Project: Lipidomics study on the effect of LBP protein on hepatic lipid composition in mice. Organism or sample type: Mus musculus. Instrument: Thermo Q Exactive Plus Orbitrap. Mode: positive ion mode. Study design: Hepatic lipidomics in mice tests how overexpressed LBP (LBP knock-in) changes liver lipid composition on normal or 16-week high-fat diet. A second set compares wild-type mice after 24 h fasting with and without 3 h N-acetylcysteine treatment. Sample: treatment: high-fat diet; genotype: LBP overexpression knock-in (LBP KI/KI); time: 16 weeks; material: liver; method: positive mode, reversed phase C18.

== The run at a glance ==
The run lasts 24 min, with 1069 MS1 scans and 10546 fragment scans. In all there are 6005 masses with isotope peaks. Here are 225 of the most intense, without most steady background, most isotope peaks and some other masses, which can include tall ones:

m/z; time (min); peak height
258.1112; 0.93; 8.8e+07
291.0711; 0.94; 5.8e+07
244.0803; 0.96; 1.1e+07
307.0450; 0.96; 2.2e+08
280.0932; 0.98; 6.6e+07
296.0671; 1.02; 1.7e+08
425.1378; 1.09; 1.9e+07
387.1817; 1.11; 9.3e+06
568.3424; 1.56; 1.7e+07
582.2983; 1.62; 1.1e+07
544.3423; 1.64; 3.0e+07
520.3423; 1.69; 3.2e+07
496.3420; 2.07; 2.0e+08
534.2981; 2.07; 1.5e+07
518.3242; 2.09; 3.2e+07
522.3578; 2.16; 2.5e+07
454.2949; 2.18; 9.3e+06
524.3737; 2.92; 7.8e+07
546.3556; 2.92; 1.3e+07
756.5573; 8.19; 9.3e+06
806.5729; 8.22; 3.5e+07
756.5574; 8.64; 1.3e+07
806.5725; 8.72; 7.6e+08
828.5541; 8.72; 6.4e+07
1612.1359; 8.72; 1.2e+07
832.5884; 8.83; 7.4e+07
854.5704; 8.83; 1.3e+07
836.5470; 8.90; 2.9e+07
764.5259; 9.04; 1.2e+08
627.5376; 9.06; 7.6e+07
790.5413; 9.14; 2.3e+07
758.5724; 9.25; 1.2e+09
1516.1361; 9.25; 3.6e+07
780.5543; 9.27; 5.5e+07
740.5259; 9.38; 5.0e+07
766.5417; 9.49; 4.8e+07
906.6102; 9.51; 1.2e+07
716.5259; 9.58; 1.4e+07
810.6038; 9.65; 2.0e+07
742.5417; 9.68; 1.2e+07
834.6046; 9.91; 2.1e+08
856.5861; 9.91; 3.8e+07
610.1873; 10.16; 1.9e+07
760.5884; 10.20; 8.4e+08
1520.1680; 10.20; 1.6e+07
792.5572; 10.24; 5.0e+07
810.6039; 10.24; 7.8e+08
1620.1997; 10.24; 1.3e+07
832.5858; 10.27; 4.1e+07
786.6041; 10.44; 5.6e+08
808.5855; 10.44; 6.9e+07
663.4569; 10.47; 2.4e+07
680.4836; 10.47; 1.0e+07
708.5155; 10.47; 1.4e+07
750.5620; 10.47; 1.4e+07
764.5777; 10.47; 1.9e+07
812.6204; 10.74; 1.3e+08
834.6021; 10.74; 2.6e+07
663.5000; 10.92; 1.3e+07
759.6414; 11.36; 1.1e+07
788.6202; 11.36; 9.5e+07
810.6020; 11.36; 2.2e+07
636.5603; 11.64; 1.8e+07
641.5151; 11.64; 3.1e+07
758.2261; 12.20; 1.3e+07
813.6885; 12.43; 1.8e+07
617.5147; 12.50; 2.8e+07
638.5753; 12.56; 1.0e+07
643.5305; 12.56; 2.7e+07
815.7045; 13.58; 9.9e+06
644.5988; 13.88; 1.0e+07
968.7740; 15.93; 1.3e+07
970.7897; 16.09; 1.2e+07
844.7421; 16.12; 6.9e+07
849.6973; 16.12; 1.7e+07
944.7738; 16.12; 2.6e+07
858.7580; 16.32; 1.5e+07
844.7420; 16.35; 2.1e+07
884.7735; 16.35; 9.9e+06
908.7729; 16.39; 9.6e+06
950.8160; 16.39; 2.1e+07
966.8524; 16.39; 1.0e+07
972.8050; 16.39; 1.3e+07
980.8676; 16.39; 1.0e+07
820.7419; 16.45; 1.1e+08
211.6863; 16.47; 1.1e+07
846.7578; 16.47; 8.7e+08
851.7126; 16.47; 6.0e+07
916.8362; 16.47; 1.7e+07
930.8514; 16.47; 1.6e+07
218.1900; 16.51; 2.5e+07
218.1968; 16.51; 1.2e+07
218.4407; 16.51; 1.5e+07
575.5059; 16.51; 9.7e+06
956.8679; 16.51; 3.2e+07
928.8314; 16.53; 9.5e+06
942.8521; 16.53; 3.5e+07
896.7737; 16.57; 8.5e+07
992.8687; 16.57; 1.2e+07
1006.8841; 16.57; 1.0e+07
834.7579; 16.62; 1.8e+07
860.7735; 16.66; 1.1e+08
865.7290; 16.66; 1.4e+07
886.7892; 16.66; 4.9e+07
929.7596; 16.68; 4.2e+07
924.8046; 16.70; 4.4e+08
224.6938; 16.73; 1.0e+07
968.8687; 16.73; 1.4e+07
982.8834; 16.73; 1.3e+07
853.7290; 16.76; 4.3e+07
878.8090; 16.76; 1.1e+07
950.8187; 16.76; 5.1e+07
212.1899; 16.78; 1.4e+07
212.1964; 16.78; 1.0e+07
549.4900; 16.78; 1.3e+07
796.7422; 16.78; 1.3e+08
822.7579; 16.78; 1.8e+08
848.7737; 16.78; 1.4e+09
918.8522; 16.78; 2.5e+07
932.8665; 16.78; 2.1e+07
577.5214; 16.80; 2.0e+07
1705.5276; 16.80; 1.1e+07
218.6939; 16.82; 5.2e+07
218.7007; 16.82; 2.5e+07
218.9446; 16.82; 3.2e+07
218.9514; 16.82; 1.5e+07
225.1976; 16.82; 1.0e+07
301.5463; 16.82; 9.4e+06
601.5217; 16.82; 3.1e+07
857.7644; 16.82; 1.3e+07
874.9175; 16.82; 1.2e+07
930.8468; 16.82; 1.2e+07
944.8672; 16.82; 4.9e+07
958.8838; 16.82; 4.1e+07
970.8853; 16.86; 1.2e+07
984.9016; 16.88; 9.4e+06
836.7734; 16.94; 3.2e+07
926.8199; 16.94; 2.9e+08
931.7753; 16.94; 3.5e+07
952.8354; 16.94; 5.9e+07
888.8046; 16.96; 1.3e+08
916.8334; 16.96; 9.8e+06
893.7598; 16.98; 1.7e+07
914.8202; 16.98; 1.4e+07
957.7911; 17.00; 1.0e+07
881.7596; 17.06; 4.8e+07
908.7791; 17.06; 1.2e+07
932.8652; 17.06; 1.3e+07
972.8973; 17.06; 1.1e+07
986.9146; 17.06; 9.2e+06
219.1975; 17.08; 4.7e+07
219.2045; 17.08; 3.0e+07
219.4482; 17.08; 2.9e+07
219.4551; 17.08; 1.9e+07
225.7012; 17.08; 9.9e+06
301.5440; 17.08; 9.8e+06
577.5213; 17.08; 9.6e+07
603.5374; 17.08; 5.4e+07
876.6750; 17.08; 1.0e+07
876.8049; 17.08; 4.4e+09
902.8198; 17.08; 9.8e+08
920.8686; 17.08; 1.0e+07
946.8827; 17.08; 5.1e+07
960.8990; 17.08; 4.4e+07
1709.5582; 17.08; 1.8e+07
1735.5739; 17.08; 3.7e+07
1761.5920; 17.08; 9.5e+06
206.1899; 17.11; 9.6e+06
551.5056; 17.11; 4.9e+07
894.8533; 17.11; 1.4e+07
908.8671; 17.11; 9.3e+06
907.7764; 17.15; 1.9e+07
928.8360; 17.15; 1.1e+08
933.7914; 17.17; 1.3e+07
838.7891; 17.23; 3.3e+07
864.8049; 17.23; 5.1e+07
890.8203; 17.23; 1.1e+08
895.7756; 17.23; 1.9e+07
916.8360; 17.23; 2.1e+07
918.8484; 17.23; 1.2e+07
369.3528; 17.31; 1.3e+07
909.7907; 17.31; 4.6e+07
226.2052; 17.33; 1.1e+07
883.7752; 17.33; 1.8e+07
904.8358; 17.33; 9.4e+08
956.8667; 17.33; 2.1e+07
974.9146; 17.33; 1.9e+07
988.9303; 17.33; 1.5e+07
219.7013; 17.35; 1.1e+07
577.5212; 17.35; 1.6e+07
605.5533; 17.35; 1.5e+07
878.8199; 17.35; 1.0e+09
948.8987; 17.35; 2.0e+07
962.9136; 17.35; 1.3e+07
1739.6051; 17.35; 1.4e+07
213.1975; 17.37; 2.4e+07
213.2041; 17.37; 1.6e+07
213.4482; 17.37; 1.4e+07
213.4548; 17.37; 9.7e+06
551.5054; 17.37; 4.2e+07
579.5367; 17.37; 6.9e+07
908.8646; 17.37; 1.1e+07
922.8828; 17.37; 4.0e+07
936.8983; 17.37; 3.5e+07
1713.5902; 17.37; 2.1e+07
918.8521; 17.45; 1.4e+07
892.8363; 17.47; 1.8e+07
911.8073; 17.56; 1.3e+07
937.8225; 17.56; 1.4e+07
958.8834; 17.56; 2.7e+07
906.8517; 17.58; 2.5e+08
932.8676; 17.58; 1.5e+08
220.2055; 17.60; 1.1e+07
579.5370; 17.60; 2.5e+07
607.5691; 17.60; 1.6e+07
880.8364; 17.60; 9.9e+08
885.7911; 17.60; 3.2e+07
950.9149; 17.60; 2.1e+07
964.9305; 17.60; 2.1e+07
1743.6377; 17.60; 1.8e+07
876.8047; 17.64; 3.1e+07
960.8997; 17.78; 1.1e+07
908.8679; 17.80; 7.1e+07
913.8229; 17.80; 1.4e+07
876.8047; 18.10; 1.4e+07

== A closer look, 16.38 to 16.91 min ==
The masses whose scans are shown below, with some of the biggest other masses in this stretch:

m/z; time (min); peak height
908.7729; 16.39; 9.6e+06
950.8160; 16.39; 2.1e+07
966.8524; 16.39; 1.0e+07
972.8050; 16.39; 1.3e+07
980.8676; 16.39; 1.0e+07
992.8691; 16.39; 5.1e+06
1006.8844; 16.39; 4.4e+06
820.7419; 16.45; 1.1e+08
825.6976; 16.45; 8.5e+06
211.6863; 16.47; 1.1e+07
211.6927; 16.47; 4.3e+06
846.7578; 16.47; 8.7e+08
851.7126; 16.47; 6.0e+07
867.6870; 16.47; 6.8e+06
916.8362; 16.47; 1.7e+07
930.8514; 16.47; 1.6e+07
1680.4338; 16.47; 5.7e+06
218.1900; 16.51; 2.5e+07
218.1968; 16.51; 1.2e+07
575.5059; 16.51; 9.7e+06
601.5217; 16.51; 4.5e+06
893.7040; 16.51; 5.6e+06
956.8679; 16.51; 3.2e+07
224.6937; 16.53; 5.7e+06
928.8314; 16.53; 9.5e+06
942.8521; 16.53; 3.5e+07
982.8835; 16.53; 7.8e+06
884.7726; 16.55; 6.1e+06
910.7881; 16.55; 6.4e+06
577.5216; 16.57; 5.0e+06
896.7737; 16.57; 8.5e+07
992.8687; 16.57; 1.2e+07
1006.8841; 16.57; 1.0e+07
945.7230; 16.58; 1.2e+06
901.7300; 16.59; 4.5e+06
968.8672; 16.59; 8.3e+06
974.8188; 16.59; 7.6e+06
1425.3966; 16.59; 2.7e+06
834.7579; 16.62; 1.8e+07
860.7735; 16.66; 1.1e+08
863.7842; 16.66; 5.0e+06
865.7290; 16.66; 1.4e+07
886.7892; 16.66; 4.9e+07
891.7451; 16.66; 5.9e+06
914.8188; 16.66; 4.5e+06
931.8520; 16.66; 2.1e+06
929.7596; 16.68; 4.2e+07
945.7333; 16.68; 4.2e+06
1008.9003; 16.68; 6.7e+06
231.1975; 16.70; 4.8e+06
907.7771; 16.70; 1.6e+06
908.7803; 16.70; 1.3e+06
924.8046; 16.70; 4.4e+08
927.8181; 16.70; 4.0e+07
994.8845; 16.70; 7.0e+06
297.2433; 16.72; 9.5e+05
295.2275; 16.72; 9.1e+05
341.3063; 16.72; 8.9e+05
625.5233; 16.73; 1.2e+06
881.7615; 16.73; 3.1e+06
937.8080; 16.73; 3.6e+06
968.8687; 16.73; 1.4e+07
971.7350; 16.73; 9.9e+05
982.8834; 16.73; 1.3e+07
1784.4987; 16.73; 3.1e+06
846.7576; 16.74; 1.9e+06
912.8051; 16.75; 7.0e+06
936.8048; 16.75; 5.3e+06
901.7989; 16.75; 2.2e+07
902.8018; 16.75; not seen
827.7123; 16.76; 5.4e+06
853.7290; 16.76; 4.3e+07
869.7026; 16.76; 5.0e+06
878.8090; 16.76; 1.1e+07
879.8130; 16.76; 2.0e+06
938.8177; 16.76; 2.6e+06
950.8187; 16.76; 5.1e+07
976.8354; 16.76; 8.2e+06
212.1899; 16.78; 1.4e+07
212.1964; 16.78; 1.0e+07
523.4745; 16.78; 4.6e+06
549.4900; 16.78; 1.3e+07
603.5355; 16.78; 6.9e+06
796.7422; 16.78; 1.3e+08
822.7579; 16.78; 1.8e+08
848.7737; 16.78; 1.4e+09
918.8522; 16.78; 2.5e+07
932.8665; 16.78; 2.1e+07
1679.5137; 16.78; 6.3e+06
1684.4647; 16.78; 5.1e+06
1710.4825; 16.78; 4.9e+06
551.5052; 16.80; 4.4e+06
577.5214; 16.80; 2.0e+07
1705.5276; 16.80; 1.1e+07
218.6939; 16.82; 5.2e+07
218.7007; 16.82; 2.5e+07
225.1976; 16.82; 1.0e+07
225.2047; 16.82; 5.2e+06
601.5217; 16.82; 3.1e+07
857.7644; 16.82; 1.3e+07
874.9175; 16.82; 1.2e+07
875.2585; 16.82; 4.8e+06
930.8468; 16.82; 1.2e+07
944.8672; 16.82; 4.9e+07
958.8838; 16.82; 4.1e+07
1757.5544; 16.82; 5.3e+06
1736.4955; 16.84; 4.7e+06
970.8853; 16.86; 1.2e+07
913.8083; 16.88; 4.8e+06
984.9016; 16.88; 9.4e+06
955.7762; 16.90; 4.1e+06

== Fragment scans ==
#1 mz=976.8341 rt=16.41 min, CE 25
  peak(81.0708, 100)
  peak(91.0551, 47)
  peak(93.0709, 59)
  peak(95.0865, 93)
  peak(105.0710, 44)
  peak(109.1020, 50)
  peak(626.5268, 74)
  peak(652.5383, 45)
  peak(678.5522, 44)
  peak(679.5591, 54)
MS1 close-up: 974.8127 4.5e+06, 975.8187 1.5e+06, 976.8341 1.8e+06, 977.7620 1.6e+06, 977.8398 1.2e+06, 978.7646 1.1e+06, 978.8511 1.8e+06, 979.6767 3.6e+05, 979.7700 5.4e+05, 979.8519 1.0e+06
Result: Peaks explained: 95.0865 C7H11+, 93.0709 C7H9+, 81.0708 C6H9+. Ion formula C63H110NO6+; adduct and structure open. Estimated probability 0.99.

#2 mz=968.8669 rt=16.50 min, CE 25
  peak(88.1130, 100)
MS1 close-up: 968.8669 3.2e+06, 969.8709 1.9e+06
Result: Best ion formula, uncertain: C62H114NO6+. Estimated probability 0.83.

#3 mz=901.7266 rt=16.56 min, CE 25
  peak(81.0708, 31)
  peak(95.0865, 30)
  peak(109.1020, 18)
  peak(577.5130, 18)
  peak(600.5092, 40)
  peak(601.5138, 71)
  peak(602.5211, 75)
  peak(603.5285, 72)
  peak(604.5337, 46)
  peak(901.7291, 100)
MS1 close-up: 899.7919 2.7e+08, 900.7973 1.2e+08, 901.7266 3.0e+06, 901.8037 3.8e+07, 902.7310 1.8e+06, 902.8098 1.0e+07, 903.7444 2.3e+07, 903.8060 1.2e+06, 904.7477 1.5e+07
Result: Assigned ions: 109.1020 C8H13+, 95.0865 C7H11+, 81.0708 C6H9+. Likely formula C57H98O6 ([M+Na]+, ion C57H98NaO6+). The spectrum may be mixed.

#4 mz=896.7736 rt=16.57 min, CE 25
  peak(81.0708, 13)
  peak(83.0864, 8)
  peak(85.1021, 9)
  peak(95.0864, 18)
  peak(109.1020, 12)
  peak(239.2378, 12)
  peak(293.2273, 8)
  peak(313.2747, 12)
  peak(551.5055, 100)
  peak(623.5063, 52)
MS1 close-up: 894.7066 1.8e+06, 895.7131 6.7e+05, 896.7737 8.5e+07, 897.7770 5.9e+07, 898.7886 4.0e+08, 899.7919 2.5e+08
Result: Appears at about the same time as scan 3, and together they fit one molecule, C57H98O6, as [M+Na]+ there and [M+NH4]+ here. Assigned product ions: 623.5063 C41H67O4+, 95.0864 C7H11+. triacylglycerol; TG 54:6; C57H98O6; [M+NH4]+.

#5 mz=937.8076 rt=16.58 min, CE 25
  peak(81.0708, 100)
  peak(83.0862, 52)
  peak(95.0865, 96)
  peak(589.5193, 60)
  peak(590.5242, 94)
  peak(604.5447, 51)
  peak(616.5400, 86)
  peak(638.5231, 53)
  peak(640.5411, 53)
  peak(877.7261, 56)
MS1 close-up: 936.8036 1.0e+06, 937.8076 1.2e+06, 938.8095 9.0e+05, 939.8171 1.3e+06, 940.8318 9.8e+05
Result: Best ion formula, uncertain: C60H106NO6+.

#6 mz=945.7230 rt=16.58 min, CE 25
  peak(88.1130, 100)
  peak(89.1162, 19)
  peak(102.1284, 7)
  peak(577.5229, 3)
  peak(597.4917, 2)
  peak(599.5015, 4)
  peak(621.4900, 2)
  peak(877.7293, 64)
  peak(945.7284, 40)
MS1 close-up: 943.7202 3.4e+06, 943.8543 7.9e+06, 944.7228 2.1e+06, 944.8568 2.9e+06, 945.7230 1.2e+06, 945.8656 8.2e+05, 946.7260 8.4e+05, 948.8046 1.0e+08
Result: Low-mass fragments fit 102.1284 C6H16N+, 88.1130 C5H14N+.

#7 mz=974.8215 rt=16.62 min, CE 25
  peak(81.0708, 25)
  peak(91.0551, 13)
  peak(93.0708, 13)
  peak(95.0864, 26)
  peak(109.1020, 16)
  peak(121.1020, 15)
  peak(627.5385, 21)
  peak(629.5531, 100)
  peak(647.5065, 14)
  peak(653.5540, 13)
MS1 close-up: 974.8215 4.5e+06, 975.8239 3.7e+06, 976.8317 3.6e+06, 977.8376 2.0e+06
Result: Assigned ions: 629.5531 C41H73O4+, 627.5385 C41H71O4+, 121.1020 C9H13+, 109.1020 C8H13+, 95.0864 C7H11+, 81.0708 C6H9+. Best ion formula, uncertain: C63H108NO6+.

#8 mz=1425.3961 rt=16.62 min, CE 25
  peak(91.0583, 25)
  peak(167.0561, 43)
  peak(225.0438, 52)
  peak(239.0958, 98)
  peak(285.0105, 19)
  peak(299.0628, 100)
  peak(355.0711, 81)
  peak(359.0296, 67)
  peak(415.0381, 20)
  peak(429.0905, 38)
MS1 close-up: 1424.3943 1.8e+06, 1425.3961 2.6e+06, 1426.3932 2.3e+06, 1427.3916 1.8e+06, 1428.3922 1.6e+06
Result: Reads as siloxane background ion. Estimated probability 0.95.

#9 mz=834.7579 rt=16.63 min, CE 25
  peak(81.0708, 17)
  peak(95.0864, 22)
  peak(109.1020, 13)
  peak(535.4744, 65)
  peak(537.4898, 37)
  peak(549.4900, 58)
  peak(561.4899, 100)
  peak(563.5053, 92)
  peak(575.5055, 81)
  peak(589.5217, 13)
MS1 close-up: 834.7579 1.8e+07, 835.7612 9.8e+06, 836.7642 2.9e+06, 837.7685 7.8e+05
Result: Assigned product ions: 589.5217 C38H69O4+, 535.4744 C34H63O4+, 95.0864 C7H11+, 81.0708 C6H9+. [M+NH4]+ of TG 49:2, C52H96O6 (rule-based lipid annotation). Sum composition; the individual chains are not resolved.

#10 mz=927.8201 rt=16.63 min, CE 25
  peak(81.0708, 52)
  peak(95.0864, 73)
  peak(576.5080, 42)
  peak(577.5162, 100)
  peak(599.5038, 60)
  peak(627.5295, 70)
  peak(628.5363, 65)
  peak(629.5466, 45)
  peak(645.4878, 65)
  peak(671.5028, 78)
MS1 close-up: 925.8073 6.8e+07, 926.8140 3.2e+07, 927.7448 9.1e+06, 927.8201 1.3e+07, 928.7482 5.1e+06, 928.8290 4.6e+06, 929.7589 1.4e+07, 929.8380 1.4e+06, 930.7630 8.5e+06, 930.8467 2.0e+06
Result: Best ion formula, uncertain: C58H107N2O6+. Another ion of the same compound would help confirm this. Estimated probability 0.81.

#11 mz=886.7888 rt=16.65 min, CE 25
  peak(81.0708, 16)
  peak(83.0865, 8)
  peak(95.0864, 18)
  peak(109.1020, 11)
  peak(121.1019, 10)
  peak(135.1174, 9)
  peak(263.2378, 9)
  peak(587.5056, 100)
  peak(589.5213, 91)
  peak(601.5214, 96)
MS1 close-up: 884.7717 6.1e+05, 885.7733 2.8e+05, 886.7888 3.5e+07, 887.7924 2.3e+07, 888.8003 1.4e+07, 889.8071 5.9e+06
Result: Assigned ions: 135.1174 C10H15+, 121.1019 C9H13+, 109.1020 C8H13+, 95.0864 C7H11+, 83.0865 C6H11+, 81.0708 C6H9+. [M+NH4]+ of TG 53:4, C56H100O6 (rule-based lipid annotation).

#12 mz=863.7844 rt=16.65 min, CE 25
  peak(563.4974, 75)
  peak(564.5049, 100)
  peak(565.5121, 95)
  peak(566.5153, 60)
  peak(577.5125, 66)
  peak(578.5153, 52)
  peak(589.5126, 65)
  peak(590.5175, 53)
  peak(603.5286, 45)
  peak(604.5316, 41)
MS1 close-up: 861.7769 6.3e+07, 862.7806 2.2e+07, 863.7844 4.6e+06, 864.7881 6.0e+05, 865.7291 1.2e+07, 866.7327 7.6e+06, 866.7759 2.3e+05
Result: Ion formula C53H103N2O6+; adduct and structure open. Another ion of the same compound would help confirm this. Estimated probability 0.94.

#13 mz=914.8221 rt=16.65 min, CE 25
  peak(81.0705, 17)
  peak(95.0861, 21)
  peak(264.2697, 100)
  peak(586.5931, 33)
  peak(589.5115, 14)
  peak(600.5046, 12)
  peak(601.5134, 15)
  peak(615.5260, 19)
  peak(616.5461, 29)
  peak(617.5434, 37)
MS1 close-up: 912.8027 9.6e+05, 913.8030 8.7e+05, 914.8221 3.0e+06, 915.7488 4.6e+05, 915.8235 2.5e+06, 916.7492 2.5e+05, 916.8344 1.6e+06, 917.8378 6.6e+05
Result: Peaks explained: 600.5046 C38H66NO4+, 95.0861 C7H11+, 81.0705 C6H9+. Ion formula C58H108NO6+; adduct and structure open. Estimated probability 0.94.

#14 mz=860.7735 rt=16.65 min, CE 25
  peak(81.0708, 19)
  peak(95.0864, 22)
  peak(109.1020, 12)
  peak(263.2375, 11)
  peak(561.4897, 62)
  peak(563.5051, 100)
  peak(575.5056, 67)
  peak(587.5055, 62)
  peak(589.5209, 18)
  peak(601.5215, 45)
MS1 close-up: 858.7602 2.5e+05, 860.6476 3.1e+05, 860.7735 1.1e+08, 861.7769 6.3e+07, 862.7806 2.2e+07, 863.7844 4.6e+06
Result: [M+NH4]+ of TG 51:3, C54H98O6 (rule-based lipid annotation). Only the total of carbons and double bonds is known.

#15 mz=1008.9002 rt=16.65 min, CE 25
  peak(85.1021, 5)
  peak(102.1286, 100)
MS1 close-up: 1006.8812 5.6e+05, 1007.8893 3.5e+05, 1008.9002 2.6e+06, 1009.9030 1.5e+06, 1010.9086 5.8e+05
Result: Ion formula C65H118NO6+; adduct and structure open. Estimated probability 0.95.

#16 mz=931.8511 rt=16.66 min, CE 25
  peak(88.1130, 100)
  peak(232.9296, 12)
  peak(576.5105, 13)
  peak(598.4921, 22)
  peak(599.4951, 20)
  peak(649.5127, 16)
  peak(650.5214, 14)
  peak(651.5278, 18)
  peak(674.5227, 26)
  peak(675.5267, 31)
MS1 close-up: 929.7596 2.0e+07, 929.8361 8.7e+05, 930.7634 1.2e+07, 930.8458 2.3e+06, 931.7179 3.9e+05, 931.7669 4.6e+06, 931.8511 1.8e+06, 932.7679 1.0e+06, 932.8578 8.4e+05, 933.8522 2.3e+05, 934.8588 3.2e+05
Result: Best ion formula, uncertain: C58H111N2O6+. Another ion of the same compound would help confirm this. The spectrum may be mixed.

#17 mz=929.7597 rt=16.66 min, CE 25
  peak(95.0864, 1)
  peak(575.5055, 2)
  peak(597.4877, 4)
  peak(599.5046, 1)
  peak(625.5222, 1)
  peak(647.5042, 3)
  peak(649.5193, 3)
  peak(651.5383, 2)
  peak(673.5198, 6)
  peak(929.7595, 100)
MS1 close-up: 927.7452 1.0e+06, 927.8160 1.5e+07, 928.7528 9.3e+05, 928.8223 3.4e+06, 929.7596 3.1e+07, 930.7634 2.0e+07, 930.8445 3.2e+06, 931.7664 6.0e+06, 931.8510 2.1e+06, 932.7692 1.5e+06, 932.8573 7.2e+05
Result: Fragment formulas: 673.5198 C43H70NaO4+, 647.5042 C41H68NaO4+. Best ion formula, uncertain: C59H102NaO6+. Estimated probability 0.68.

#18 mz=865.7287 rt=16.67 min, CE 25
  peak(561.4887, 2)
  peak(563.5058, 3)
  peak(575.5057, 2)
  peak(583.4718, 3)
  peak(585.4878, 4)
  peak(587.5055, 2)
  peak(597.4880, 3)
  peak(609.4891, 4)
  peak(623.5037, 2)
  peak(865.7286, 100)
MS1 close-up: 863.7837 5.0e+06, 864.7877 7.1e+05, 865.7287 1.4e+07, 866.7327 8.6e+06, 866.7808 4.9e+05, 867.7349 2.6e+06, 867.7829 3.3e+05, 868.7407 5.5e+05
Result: Elutes with scan 14, and together they fit one molecule, C54H98O6, as [M+NH4]+ there and [M+Na]+ here. The ion is then C54H98NaO6+.

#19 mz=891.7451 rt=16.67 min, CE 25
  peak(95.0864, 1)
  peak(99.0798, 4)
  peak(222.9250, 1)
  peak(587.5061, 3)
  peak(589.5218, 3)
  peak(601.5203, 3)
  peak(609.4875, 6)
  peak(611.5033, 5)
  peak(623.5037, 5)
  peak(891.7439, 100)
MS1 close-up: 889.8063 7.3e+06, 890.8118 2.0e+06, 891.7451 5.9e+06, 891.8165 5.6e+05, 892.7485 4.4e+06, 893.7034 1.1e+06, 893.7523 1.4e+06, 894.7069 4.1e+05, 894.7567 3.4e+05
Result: Elutes with scan 11, and the two masses fit one molecule, C56H100O6, as [M+NH4]+ there and [M+Na]+ here. The ion is then C56H100NaO6+.

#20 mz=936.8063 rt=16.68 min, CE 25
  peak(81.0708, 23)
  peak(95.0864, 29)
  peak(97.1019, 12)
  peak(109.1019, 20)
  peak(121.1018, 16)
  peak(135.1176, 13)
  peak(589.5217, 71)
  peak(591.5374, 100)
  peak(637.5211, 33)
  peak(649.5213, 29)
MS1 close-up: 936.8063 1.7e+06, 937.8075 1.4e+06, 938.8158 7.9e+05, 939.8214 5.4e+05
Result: Lipid: TG 57:7 (C60H102O6, [M+NH4]+). Sum composition; the individual chains are not resolved.

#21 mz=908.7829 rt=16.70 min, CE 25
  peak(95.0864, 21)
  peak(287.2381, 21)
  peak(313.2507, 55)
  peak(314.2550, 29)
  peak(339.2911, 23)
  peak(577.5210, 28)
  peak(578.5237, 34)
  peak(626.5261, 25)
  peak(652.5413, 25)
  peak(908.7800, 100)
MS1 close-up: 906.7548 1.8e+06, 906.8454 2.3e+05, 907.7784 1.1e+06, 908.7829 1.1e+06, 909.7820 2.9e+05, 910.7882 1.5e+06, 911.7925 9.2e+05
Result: Best ion formula, uncertain: C59H103O6+. The selected precursor is its M+1 isotope peak.

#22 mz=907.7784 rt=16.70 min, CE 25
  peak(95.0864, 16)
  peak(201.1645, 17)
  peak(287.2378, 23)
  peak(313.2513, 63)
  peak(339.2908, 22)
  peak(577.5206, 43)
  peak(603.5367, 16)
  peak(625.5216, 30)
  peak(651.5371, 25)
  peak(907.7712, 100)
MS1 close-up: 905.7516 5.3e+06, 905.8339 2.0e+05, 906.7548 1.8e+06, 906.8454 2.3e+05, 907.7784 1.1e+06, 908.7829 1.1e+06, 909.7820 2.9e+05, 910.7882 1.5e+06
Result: Low-mass fragments fit 95.0864 C7H11+.

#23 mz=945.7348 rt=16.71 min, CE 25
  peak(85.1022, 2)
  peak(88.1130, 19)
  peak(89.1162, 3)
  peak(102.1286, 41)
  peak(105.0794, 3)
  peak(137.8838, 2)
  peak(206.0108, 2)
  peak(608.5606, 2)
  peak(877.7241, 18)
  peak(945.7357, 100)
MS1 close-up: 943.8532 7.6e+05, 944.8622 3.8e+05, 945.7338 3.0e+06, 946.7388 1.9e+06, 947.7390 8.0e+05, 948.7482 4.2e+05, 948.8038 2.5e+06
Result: Elutes with scan 17, and the two masses fit one molecule, C59H102O6, as [M+Na]+ there and [M+K]+ here. So this ion is probably C59H102KO6+.

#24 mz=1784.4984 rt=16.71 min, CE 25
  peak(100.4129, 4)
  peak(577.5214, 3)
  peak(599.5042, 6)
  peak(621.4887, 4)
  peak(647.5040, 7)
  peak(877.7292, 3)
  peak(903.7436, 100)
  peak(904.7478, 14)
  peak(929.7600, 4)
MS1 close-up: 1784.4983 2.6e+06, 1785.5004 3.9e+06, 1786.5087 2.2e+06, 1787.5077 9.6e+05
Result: Ion formula C114H200NaO12+; adduct and structure open. Another ion of the same compound would help confirm this. Much of the strong signal is not assigned to this ion.

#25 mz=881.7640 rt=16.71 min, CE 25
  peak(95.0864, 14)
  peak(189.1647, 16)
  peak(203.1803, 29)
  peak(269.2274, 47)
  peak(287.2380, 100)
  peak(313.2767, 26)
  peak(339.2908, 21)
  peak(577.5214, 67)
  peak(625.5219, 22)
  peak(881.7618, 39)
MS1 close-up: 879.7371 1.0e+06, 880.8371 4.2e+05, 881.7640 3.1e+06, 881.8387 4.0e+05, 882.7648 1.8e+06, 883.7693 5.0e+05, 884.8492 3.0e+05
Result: Assigned ions: 313.2767 C19H37O3+, 203.1803 C15H23+. Ion formula C57H101O6+; adduct and structure open.

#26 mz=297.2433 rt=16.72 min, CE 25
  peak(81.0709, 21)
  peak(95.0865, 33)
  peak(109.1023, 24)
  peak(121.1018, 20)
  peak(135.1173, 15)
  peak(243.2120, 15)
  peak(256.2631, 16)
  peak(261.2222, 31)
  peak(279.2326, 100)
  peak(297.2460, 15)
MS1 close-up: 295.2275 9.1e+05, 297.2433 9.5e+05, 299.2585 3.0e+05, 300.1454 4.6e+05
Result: Precursor loses 2 H2O to 261.2222, 3 H2O to 243.2120. Peaks explained: 109.1023 C8H13+, 95.0865 C7H11+, 81.0709 C6H9+. Ion formula C18H33O3+; adduct and structure open. Estimated probability 1.00.

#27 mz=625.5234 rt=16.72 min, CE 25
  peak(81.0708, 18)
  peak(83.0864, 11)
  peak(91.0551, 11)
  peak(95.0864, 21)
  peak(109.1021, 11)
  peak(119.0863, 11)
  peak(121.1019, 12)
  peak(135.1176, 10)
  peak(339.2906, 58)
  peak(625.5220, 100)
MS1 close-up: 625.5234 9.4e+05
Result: Peaks explained: 121.1019 C9H13+, 119.0863 C9H11+, 95.0864 C7H11+, 81.0708 C6H9+. Ion formula C41H69O4+; adduct and structure open. Estimated probability 0.98.

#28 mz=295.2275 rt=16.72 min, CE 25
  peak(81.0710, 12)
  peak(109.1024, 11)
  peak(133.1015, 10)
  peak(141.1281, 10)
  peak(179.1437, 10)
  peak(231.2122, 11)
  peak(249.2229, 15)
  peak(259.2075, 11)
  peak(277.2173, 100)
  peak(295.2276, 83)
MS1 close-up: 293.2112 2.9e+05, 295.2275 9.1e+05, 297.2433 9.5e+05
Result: Precursor loses H2O to 277.2173, 2 H2O to 259.2075, CH2O2 to 249.2229, CH2O2 + H2O to 231.2122. Assigned product ions: 259.2075 C18H27O+, 249.2229 C17H29O+, 81.0710 C6H9+. Likely formula C18H30O3 ([M+H]+, ion C18H31O3+).

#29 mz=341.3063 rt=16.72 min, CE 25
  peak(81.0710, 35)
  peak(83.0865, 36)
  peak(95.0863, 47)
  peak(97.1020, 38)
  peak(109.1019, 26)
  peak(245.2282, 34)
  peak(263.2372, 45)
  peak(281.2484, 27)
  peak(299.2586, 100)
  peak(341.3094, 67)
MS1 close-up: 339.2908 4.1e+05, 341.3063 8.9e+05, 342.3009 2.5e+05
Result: Fragments: 97.1020 C7H13+, 95.0863 C7H11+, 83.0865 C6H11+. Ion formula C21H41O3+; adduct and structure open. May be an in-source fragment. Estimated probability 0.99.

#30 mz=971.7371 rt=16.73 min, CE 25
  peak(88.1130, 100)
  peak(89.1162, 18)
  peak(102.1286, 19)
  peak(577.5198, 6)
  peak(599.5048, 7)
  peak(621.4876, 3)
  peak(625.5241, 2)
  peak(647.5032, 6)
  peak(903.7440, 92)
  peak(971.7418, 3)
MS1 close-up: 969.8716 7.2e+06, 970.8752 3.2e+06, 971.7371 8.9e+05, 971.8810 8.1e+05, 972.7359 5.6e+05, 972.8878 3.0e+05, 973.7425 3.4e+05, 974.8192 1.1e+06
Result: Low-mass fragments fit 102.1286 C6H16N+, 88.1130 C5H14N+.

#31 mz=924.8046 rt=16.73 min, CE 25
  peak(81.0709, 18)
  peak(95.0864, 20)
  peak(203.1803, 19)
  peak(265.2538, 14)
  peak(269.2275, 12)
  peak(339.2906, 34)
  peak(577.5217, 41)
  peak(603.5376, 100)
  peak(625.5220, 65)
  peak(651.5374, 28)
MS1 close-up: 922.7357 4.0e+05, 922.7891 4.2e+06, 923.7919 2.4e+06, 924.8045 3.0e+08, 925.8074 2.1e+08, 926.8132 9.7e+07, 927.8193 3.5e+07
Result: Comes out with scan 17, and the two masses fit one molecule, C59H102O6, as [M+Na]+ there and [M+NH4]+ here. Fragment formulas: 625.5220 C41H69O4+, 603.5376 C39H71O4+. Lipid: TG 56:6 (C59H102O6, [M+NH4]+).

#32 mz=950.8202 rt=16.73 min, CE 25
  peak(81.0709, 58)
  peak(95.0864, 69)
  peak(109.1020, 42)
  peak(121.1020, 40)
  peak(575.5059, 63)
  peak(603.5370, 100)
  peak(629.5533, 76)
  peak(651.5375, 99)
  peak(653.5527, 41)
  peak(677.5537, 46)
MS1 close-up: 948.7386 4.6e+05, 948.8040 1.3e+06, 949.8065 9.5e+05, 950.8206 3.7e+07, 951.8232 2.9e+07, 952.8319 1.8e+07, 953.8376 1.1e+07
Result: Best ion formula, uncertain: C59H109NNaO6+. Another ion of the same compound would help confirm this. Estimated probability 0.85.

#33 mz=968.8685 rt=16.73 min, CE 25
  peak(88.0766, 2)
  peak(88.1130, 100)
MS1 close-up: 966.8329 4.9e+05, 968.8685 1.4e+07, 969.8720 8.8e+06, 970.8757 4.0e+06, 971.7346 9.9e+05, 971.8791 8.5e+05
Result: Best ion formula, uncertain: C62H114NO6+. Estimated probability 0.83. Likely class: Glycerolipids.

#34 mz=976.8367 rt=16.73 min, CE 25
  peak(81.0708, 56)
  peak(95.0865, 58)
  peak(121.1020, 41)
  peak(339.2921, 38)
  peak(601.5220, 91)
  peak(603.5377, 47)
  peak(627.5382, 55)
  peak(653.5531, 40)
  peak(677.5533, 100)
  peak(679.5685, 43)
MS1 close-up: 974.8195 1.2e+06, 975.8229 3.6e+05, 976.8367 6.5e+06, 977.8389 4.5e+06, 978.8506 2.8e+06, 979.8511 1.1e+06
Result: Assigned ions: 677.5533 C45H73O4+, 601.5220 C39H69O4+. Lipid: TG 60:8 (C63H106O6, [M+NH4]+).

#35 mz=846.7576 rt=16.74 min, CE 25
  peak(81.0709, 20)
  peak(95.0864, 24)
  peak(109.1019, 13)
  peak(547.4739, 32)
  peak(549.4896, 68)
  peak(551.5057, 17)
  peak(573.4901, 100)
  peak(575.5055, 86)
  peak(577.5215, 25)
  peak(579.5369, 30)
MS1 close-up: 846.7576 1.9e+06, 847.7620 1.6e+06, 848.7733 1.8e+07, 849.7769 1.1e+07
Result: Fragment formulas: 577.5215 C37H69O4+, 551.5057 C35H67O4+, 109.1019 C8H13+, 95.0864 C7H11+, 81.0709 C6H9+. Lipid: TG 50:3 (C53H96O6, [M+NH4]+).

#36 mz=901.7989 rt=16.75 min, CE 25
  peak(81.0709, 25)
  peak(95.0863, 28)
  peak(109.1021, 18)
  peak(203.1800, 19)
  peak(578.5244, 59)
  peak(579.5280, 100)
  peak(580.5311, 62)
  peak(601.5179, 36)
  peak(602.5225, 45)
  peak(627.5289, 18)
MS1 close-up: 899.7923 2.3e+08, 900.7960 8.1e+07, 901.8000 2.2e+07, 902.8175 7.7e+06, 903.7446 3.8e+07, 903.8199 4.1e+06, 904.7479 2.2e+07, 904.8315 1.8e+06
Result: Ion formula C56H105N2O6+; adduct and structure open. Another ion of the same compound would help confirm this. Estimated probability 0.93.

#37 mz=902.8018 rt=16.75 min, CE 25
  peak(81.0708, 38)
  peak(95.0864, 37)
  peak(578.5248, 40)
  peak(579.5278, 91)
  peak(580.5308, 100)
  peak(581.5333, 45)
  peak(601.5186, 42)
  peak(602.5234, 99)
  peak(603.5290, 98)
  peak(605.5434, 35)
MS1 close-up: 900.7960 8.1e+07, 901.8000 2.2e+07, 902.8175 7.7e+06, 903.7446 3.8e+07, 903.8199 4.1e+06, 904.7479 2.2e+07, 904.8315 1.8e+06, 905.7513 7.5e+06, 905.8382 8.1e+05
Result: Low-mass fragments fit 95.0864 C7H11+, 81.0708 C6H9+.

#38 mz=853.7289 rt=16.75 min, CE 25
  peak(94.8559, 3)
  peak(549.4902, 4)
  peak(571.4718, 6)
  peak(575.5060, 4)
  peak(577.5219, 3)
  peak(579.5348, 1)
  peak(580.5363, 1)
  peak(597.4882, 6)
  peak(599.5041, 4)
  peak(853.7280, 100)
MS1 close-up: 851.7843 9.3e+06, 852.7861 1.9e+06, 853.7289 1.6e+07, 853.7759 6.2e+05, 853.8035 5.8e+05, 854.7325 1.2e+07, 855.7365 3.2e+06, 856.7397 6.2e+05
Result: Fragment formulas: 599.5041 C37H68NaO4+, 597.4882 C37H66NaO4+. Likely formula C53H98O6 ([M+Na]+, ion C53H98NaO6+). Estimated probability 0.93.

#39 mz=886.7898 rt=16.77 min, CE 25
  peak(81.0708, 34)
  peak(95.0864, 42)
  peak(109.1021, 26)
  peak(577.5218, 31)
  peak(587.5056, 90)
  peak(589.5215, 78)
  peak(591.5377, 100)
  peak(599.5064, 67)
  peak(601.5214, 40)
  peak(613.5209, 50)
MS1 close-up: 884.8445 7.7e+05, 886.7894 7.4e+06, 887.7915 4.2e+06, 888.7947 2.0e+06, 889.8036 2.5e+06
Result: Fragments: 599.5064 C39H67O4+, 591.5377 C38H71O4+, 95.0864 C7H11+. [M+NH4]+ of TG 53:4, C56H100O6 (rule-based lipid annotation).

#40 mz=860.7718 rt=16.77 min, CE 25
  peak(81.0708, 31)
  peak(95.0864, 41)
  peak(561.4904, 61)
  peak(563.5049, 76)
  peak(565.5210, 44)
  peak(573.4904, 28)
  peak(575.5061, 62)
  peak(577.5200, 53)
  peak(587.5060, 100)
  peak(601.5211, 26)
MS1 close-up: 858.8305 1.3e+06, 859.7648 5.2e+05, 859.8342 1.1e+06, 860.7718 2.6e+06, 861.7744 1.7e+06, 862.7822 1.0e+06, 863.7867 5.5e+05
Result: Fragment formulas: 587.5060 C38H67O4+, 575.5061 C37H67O4+. [M+NH4]+ of TG 51:3, C54H98O6 (rule-based lipid annotation). Only the total of carbons and double bonds is known.

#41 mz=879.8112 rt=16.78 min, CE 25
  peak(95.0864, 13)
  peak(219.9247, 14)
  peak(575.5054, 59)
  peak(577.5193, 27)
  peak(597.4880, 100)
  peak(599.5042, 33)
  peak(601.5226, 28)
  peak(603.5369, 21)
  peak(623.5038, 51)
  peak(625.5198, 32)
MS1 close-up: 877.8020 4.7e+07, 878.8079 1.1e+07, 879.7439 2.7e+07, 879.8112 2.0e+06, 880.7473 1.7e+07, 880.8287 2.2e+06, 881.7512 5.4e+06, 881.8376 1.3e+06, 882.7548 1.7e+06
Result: Low-mass fragments fit 95.0864 C7H11+. The spectrum may be mixed.

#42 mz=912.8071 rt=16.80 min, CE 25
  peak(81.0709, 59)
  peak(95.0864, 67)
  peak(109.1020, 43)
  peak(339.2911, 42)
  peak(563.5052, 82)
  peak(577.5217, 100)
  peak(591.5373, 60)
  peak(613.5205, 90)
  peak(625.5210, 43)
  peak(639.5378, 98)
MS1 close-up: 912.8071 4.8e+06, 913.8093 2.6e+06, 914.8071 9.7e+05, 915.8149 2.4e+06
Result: Assigned product ions: 639.5378 C42H71O4+, 591.5373 C38H71O4+, 577.5217 C37H69O4+, 95.0864 C7H11+. Lipid: TG 55:5 (C58H102O6, [M+NH4]+).

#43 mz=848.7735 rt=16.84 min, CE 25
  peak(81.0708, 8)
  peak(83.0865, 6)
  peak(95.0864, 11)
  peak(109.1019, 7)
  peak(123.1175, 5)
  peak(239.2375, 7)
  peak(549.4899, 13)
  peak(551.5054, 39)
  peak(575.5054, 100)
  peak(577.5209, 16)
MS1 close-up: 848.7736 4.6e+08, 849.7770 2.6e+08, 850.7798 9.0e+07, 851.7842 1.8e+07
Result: Elutes with scan 38, and together they fit one molecule, C53H98O6, as [M+Na]+ there and [M+NH4]+ here. Fragment formulas: 123.1175 C9H15+, 109.1019 C8H13+, 95.0864 C7H11+, 83.0865 C6H11+, 81.0708 C6H9+. triacylglycerol; TG 50:2; C53H98O6; [M+NH4]+.

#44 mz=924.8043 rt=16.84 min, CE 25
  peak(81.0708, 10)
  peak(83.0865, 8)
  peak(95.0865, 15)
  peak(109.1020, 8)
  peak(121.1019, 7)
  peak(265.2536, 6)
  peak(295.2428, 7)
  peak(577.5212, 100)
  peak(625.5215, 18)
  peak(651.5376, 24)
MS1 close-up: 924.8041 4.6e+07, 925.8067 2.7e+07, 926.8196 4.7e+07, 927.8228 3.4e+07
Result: Appears at about the same time as scan 17, and the two masses fit one molecule, C59H102O6, as [M+Na]+ there and [M+NH4]+ here. Peaks explained: 651.5376 C43H71O4+, 121.1019 C9H13+, 109.1020 C8H13+, 95.0865 C7H11+, 83.0865 C6H11+, 81.0708 C6H9+. [M+NH4]+ of TG 56:6, C59H102O6 (rule-based lipid annotation).

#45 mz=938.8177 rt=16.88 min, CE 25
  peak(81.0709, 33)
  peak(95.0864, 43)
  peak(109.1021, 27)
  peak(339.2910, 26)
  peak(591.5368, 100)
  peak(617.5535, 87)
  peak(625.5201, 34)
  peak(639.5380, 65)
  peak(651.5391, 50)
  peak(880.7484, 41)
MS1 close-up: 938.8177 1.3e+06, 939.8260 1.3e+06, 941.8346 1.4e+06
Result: Peaks explained: 880.7484 C56H98NO6+, 651.5391 C43H71O4+, 639.5380 C42H71O4+, 617.5535 C40H73O4+, 95.0864 C7H11+, 81.0709 C6H9+. Ion formula C60H108NO6+; adduct and structure open. Estimated probability 1.00.

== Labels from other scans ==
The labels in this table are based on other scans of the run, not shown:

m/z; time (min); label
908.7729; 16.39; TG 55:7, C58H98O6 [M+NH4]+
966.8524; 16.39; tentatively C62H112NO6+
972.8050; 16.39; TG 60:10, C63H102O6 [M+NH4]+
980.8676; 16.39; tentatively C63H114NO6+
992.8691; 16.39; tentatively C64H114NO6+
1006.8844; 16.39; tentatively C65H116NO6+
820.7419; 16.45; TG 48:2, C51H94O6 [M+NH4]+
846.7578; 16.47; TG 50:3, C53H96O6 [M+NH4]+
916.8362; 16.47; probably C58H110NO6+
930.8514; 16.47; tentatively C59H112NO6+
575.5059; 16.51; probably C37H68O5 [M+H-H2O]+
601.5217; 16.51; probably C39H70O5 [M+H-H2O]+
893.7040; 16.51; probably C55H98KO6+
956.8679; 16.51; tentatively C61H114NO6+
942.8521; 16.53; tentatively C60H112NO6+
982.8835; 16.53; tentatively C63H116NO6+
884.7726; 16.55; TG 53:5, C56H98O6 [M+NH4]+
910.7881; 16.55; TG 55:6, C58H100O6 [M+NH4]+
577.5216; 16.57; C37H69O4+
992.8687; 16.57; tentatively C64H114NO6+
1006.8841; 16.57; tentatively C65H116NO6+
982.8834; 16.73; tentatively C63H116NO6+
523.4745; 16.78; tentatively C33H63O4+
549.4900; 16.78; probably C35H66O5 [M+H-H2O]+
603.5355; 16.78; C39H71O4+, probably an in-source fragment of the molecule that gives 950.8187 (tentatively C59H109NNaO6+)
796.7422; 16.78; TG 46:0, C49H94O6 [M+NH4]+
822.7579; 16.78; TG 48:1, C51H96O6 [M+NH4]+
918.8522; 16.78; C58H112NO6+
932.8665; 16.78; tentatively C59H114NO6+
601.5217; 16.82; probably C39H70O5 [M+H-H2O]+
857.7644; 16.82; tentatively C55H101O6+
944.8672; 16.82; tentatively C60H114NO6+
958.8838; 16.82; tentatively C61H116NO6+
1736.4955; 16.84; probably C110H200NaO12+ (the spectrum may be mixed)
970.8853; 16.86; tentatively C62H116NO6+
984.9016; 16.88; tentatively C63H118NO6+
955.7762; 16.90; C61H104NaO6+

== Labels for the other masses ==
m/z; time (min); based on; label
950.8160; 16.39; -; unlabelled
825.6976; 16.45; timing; probably [M+Na]+ of the molecule that gives 820.7419 (TG 48:2)
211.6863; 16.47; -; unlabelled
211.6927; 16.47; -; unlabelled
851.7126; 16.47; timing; probably [M+Na]+ of the molecule that gives 846.7578 (TG 50:3)
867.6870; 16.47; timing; probably [M+K]+ of the molecule that gives 846.7578 (TG 50:3)
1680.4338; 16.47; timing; probably [2M+Na]+ of the molecule that gives 846.7578 (TG 50:3)
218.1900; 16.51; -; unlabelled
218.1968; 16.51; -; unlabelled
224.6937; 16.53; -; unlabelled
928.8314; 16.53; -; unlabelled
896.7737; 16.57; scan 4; TG 54:6, C57H98O6 [M+NH4]+
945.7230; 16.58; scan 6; unlabelled
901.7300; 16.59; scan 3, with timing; probably [M+Na]+ of the molecule that gives 896.7737 (TG 54:6)
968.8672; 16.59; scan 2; tentatively C62H114NO6+
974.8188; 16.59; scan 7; tentatively C63H108NO6+
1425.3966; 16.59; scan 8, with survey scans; probably an isotope peak of 1424.3944
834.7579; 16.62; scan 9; TG 49:2, C52H96O6 [M+NH4]+
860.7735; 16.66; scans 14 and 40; TG 51:3, C54H98O6 [M+NH4]+
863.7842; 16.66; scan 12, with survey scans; probably an isotope peak of 860.7735, and not the ion that its scan alone suggests
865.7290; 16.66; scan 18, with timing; probably [M+Na]+ of the molecule that gives 860.7735 (TG 51:3)
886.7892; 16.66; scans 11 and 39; TG 53:4, C56H100O6 [M+NH4]+
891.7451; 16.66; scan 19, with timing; probably [M+Na]+ of the molecule that gives 886.7892 (TG 53:4)
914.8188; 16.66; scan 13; C58H108NO6+
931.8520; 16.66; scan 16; tentatively C58H111N2O6+ (the spectrum may be mixed)
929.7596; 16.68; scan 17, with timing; probably [M+Na]+ of the molecule that gives 924.8046 (TG 56:6)
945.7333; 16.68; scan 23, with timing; probably [M+K]+ of the molecule that gives 924.8046 (TG 56:6)
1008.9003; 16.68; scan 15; C65H118NO6+
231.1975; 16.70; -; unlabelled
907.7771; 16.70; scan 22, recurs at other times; unlabelled (perhaps background, or a peak's tail)
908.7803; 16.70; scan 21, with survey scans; probably an isotope peak of 907.7771
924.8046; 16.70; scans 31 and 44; TG 56:6, C59H102O6 [M+NH4]+
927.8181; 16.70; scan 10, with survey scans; probably an isotope peak of 924.8046, and not the ion that its scan alone suggests
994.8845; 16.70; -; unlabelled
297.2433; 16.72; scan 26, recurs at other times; C18H33O3+ (perhaps background, or a peak's tail)
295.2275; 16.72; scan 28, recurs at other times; probably C18H30O3 [M+H]+ (perhaps background, or a peak's tail)
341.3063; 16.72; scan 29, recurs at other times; C21H41O3+ (perhaps background, or a peak's tail)
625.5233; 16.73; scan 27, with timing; C41H69O4+, probably an in-source fragment of the molecule that gives 924.8046 (TG 56:6)
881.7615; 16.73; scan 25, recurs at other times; probably C57H101O6+ (perhaps background, or a peak's tail)
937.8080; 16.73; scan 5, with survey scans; probably an isotope peak of 936.8048
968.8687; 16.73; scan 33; tentatively C62H114NO6+
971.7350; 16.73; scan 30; unlabelled
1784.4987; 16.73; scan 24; probably C114H200NaO12+ (the spectrum may be mixed)
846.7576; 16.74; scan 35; TG 50:3, C53H96O6 [M+NH4]+
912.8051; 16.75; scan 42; TG 55:5, C58H102O6 [M+NH4]+
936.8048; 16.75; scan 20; TG 57:7, C60H102O6 [M+NH4]+
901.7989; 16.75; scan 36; probably C56H105N2O6+
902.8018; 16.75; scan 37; unlabelled
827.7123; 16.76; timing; probably [M+Na]+ of the molecule that gives 822.7579 (TG 48:1)
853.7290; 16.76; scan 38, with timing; probably [M+Na]+ of the molecule that gives 848.7737 (TG 50:2)
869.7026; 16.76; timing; probably [M+K]+ of the molecule that gives 848.7737 (TG 50:2)
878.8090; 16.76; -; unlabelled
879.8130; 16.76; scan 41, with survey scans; probably an isotope peak of 878.8090
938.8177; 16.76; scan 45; C60H108NO6+
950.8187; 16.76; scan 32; tentatively C59H109NNaO6+
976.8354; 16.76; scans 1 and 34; TG 60:8, C63H106O6 [M+NH4]+
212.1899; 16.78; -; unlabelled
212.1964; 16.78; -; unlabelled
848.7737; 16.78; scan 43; TG 50:2, C53H98O6 [M+NH4]+
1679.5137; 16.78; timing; probably [2M+NH4]+ of the molecule that gives 848.7737 (TG 50:2)
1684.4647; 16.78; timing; probably [2M+Na]+ of the molecule that gives 848.7737 (TG 50:2)
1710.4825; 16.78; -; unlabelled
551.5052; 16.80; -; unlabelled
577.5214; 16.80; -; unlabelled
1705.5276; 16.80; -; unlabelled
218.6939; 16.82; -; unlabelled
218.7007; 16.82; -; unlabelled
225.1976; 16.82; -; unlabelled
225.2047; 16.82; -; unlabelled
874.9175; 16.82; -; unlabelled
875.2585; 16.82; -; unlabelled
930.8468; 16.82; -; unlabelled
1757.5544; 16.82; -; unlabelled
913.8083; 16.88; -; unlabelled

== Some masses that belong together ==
- At 16.45 min, 2 masses probably come from one molecule, TG 48:2 (C51H94O6): 820.7419 [M+NH4]+ and 825.6976 [M+Na]+.
- At 16.47 min, 4 masses probably come from one molecule, TG 50:3 (C53H96O6): 846.7578 [M+NH4]+, 851.7126 [M+Na]+, 867.6870 [M+K]+ and 1680.4338 [2M+Na]+.
- At 16.57 min, 2 masses probably come from one molecule, TG 54:6 (C57H98O6): 896.7737 [M+NH4]+ and 901.7300 [M+Na]+.
- At 16.66 min, 2 masses probably come from one molecule, TG 51:3 (C54H98O6): 860.7735 [M+NH4]+ and 865.7290 [M+Na]+.
- At 16.66 min, 2 masses probably come from one molecule, TG 53:4 (C56H100O6): 886.7892 [M+NH4]+ and 891.7451 [M+Na]+.
- At 16.70 min, 4 masses probably come from one molecule, TG 56:6 (C59H102O6): 924.8046 [M+NH4]+, 929.7596 [M+Na]+, 945.7333 [M+K]+ and 625.5233 fragment.
- At 16.78 min, 5 masses probably come from one molecule, TG 50:2 (C53H98O6): 848.7737 [M+NH4]+, 853.7290 [M+Na]+, 869.7026 [M+K]+, 1684.4647 [2M+Na]+ and 1679.5137 [2M+NH4]+.
- At 16.78 min, 2 masses probably come from one molecule, TG 48:1 (C51H96O6): 822.7579 [M+NH4]+ and 827.7123 [M+Na]+.